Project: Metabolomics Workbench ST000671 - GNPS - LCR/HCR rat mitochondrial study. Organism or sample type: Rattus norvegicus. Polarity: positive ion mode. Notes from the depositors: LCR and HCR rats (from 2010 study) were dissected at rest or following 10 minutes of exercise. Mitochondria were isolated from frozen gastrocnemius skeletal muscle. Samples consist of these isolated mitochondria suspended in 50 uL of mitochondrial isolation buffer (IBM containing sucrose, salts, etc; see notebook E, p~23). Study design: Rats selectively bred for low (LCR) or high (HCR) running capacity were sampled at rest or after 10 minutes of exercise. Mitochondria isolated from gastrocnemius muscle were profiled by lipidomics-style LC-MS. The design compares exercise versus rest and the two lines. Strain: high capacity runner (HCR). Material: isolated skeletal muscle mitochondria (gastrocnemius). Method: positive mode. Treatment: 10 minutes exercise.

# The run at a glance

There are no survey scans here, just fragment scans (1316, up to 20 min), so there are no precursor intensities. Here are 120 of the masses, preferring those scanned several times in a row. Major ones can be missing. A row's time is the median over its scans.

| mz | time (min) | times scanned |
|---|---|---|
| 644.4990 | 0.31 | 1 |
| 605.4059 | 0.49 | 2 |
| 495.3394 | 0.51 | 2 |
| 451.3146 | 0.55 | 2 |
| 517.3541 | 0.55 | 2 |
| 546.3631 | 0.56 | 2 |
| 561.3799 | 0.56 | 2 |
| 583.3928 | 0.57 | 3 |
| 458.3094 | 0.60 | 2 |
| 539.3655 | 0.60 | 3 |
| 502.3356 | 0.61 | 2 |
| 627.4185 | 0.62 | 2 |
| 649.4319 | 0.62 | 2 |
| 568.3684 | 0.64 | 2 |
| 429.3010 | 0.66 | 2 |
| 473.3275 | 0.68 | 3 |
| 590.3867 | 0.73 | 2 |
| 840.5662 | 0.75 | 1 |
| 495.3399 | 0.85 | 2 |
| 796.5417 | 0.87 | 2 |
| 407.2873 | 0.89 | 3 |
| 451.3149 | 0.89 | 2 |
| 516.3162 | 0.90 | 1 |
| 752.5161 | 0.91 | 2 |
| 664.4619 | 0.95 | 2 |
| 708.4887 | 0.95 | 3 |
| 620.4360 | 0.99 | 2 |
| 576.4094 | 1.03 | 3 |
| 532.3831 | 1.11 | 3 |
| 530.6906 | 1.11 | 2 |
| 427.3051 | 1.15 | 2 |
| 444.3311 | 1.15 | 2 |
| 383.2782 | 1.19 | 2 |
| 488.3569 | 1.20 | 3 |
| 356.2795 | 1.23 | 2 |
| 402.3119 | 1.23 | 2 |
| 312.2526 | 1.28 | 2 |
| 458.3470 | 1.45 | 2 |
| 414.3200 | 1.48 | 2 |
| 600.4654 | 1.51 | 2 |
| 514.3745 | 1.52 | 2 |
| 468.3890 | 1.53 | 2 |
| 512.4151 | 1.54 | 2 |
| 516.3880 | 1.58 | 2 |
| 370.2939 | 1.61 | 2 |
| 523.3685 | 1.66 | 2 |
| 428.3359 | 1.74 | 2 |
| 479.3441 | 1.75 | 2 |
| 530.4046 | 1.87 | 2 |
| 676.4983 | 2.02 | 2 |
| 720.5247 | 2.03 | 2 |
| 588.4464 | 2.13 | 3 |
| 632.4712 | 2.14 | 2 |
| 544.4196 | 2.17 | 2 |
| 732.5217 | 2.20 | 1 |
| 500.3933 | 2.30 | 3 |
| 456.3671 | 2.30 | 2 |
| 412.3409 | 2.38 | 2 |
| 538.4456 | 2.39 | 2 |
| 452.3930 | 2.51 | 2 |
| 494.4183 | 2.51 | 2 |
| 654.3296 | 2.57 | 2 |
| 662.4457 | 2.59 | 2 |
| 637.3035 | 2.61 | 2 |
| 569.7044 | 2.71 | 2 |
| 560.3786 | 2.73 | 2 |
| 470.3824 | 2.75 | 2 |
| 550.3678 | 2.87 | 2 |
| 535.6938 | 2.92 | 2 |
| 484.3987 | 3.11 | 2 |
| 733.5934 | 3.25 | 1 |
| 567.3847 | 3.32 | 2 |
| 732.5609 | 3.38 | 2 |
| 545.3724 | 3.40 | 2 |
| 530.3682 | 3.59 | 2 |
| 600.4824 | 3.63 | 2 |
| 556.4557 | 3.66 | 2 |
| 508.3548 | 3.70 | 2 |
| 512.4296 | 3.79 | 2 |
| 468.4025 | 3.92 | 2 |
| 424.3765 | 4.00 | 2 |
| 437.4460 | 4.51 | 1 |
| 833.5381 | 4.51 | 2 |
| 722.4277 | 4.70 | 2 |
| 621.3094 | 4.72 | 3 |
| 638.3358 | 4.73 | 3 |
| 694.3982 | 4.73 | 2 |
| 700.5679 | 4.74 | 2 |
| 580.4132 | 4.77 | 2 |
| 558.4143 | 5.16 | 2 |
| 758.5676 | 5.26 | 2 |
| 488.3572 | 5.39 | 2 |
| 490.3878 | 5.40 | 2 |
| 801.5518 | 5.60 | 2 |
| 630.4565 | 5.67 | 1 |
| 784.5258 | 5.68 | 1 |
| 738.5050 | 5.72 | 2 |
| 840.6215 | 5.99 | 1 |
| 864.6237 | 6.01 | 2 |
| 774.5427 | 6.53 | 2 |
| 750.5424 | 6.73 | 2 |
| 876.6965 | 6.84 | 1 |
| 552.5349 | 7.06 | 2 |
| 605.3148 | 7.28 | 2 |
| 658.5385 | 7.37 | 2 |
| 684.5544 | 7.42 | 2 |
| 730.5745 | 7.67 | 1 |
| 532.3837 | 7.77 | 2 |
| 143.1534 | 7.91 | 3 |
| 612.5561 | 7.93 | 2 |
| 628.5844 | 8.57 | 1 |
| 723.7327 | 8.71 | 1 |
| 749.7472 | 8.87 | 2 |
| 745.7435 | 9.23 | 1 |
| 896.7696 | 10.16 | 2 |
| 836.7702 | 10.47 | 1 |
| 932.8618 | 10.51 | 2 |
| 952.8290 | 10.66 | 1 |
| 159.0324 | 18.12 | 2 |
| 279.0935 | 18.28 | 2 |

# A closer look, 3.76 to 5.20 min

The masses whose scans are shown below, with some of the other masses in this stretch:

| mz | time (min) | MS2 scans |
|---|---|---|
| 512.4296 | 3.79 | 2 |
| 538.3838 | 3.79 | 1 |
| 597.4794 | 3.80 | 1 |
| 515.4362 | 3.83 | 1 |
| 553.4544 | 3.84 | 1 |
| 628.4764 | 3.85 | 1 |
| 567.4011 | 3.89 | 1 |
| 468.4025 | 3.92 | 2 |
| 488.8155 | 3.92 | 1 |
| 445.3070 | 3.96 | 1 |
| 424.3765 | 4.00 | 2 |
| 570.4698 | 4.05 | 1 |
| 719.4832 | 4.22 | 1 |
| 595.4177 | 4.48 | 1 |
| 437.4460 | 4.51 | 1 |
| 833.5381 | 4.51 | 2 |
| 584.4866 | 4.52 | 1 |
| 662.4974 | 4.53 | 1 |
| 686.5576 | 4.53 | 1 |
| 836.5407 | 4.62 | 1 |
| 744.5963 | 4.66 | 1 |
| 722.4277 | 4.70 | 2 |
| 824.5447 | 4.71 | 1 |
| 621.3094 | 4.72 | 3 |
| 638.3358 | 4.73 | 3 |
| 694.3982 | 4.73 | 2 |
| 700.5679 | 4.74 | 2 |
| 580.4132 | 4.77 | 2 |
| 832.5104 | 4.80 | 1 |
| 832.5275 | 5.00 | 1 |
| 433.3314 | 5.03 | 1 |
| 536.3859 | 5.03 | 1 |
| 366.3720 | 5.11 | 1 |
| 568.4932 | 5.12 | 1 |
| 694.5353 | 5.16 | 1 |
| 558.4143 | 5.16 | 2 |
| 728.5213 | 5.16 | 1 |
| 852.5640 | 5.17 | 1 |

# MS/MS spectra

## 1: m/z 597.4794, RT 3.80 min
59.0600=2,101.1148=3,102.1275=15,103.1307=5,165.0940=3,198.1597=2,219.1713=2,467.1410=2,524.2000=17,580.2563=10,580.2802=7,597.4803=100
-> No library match. No formula scored well. Low-mass fragments fit 102.1275 C6H16N+, 59.0600 C2H7N2+.

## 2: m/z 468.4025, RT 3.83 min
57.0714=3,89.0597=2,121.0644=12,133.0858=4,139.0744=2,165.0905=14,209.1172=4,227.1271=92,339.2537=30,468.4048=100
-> Best ion formula, uncertain: C28H54NO4+.
Peaks: m/z 121.0644 C8H9O+; m/z 165.0905 C10H13O2+; m/z 227.1271 C12H19O4+; m/z 339.2537 C20H35O4+; m/z 468.4048 C28H54NO4+ precursor

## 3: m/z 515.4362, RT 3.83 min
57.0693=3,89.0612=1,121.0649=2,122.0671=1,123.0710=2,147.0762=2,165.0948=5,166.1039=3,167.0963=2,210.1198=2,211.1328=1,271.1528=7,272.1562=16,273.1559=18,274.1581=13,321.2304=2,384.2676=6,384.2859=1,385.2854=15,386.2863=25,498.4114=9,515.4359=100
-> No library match. No formula scored well. Precursor loses NH3 to 498.4114. Low-mass fragments fit 147.0762 C5H11N2O3+, 121.0649 C8H9O+, 57.0693 C4H9+.

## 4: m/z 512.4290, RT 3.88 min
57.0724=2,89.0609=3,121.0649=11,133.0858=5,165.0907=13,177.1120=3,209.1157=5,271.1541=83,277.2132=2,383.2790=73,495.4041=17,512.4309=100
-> Ion C30H58NO5+, likely [M+NH4]+ of C30H54O5; structure open.
Peaks: m/z 121.0649 C8H9O+; m/z 165.0907 C10H13O2+; m/z 209.1157 C12H17O3+; m/z 271.1541 C14H23O5+; m/z 383.2790 C22H39O5+; m/z 495.4041 C30H55O5+ loss of NH3; m/z 512.4309 C30H58NO5+ precursor
Candidates for C30H54O5 [M+NH4]+, with the chance of each: CCCCCCCCOCCOCCOCCOCCOc1ccc(C(C)(C)CC(C)(C)C)cc1 (in silico): 0.13; something else: 0.87

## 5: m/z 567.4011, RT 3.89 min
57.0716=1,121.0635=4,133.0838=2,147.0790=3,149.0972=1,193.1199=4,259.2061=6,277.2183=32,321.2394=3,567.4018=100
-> Best ion formula, uncertain: C36H55O5+. This scan alone may not settle the call.

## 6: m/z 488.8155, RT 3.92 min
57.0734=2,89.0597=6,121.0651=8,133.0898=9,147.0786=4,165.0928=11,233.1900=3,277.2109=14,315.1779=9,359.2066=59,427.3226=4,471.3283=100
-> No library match. No formula scored well. Low-mass fragments fit 121.0651 C8H9O+, 89.0597 C4H9O2+.

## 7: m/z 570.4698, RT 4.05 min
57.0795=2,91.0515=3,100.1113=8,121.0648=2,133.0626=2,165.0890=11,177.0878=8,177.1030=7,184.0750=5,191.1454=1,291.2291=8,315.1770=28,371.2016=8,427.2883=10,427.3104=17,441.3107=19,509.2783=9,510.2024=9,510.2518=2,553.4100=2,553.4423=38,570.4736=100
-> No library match. No formula scored well. Precursor loses NH3 to 553.4423. Low-mass fragments fit 121.0648 C8H9O+, 100.1113 C6H14N+.

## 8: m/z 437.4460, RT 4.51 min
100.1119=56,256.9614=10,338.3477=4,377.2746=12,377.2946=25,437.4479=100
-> Ion C28H57N2O+, likely [M+H]+ of C28H56N2O; structure open.
Peaks: m/z 100.1119 C6H14N+; m/z 437.4479 C28H57N2O+ precursor

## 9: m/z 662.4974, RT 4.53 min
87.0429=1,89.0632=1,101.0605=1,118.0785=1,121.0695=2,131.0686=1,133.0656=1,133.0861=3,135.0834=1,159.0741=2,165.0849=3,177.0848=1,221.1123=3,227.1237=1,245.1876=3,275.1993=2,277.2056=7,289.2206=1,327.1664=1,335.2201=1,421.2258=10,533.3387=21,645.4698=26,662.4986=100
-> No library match. No formula scored well. Precursor loses NH3 to 645.4698. Low-mass fragments fit 133.0861 C6H13O3+.

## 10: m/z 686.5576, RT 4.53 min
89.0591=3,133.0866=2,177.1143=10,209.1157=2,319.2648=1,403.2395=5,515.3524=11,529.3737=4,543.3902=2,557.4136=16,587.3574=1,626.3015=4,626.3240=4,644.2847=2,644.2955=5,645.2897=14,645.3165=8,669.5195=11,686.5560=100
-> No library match. No formula scored well. Low-mass fragments fit 133.0866 C6H13O3+, 89.0591 C4H9O2+.

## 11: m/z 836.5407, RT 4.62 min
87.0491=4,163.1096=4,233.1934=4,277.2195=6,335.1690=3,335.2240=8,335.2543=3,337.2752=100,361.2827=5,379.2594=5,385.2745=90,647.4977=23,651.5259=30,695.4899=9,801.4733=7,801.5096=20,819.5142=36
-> Ion formula C46H79NO10P+; adduct and structure open. Likely class: Glycerophospholipids.
Peaks: m/z 379.2594 C19H40O5P+; m/z 385.2745 C25H37O3+; m/z 695.4899 C43H67O7+; m/z 801.5096 C46H74O9P+ loss of H2O + NH3; m/z 819.5142 C46H76O10P+ loss of NH3

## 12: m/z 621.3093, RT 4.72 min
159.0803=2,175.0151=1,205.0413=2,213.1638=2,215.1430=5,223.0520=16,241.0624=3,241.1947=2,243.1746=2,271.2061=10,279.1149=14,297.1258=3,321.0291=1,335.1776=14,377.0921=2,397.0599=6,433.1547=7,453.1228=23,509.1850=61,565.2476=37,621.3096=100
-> Ion C33H51O7P2+, likely [M+H]+ of C33H50O7P2; structure open. Likely class: Benzene and substituted derivatives.
Peaks: m/z 215.1430 C15H19O+; m/z 223.0520 C11H12O3P+; m/z 241.0624 C11H14O4P+; m/z 271.2061 C19H27O+; m/z 397.0599 C17H19O7P2+; m/z 433.1547 C19H31O7P2+; m/z 453.1228 C21H27O7P2+; m/z 509.1850 C25H35O7P2+; m/z 565.2476 C29H43O7P2+ loss of C4H8; m/z 621.3096 C33H51O7P2+ precursor

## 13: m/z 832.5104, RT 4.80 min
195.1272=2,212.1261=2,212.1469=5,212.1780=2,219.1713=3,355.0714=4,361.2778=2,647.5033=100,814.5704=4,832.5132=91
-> PS 40:8, C46H74NO10P, [M+H]+; phosphatidylserine by its class-specific fragments.

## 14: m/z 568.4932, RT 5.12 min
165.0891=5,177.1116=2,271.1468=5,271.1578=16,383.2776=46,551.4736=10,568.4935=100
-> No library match. Ranked ion formulas (unconfirmed): C34H66NO5+ 0.66.

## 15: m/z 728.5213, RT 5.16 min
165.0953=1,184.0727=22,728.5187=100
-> Ion C40H75NO8P+, likely [M+H]+ of C40H74NO8P; structure open. This scan alone may not settle the call.
Peaks: m/z 184.0727 C5H15NO4P+; m/z 728.5187 C40H75NO8P+ precursor

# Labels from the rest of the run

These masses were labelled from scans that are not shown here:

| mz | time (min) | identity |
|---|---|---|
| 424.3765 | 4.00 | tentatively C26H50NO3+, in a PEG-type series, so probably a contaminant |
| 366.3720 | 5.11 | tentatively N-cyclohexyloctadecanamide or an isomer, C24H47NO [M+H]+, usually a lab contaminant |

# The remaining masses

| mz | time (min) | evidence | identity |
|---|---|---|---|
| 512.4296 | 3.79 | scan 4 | probably C30H54O5 [M+NH4]+, in a PEG-type series, so probably a contaminant |
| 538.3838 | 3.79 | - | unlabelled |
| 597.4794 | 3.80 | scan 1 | unlabelled |
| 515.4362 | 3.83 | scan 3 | unlabelled |
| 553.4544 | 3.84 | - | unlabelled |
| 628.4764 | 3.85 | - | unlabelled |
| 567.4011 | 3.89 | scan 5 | tentatively C36H55O5+ |
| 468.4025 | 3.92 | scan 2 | tentatively C28H54NO4+, in a PEG-type series, so probably a contaminant |
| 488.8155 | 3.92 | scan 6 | unlabelled |
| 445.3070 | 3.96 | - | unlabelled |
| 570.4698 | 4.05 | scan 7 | unlabelled |
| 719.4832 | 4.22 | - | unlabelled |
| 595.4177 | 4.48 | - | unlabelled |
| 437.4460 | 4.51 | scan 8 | probably C28H56N2O [M+H]+ |
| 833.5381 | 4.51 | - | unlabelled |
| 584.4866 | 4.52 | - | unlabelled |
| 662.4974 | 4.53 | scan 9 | unlabelled |
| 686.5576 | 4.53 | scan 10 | unlabelled |
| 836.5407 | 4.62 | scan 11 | C46H79NO10P+ |
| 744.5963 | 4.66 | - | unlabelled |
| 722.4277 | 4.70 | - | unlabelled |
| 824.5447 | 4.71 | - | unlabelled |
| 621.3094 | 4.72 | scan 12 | probably C33H50O7P2 [M+H]+ |
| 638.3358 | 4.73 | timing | probably [M+NH4]+ of the molecule that gives 621.3094 (C33H50O7P2) |
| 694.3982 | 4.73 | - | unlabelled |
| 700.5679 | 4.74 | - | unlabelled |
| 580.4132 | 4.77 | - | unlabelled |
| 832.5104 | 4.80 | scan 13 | PS 40:8, C46H74NO10P [M+H]+ |
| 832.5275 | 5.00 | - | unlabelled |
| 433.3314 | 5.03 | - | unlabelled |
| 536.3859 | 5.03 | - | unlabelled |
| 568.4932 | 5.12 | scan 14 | unlabelled |
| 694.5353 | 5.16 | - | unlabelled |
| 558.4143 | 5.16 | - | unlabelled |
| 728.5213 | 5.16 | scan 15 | probably C40H74NO8P [M+H]+ |
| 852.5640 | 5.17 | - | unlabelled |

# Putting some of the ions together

- At 4.72 min, 2 masses probably come from one molecule, C33H50O7P2: 621.3094 [M+H]+ and 638.3358 [M+NH4]+.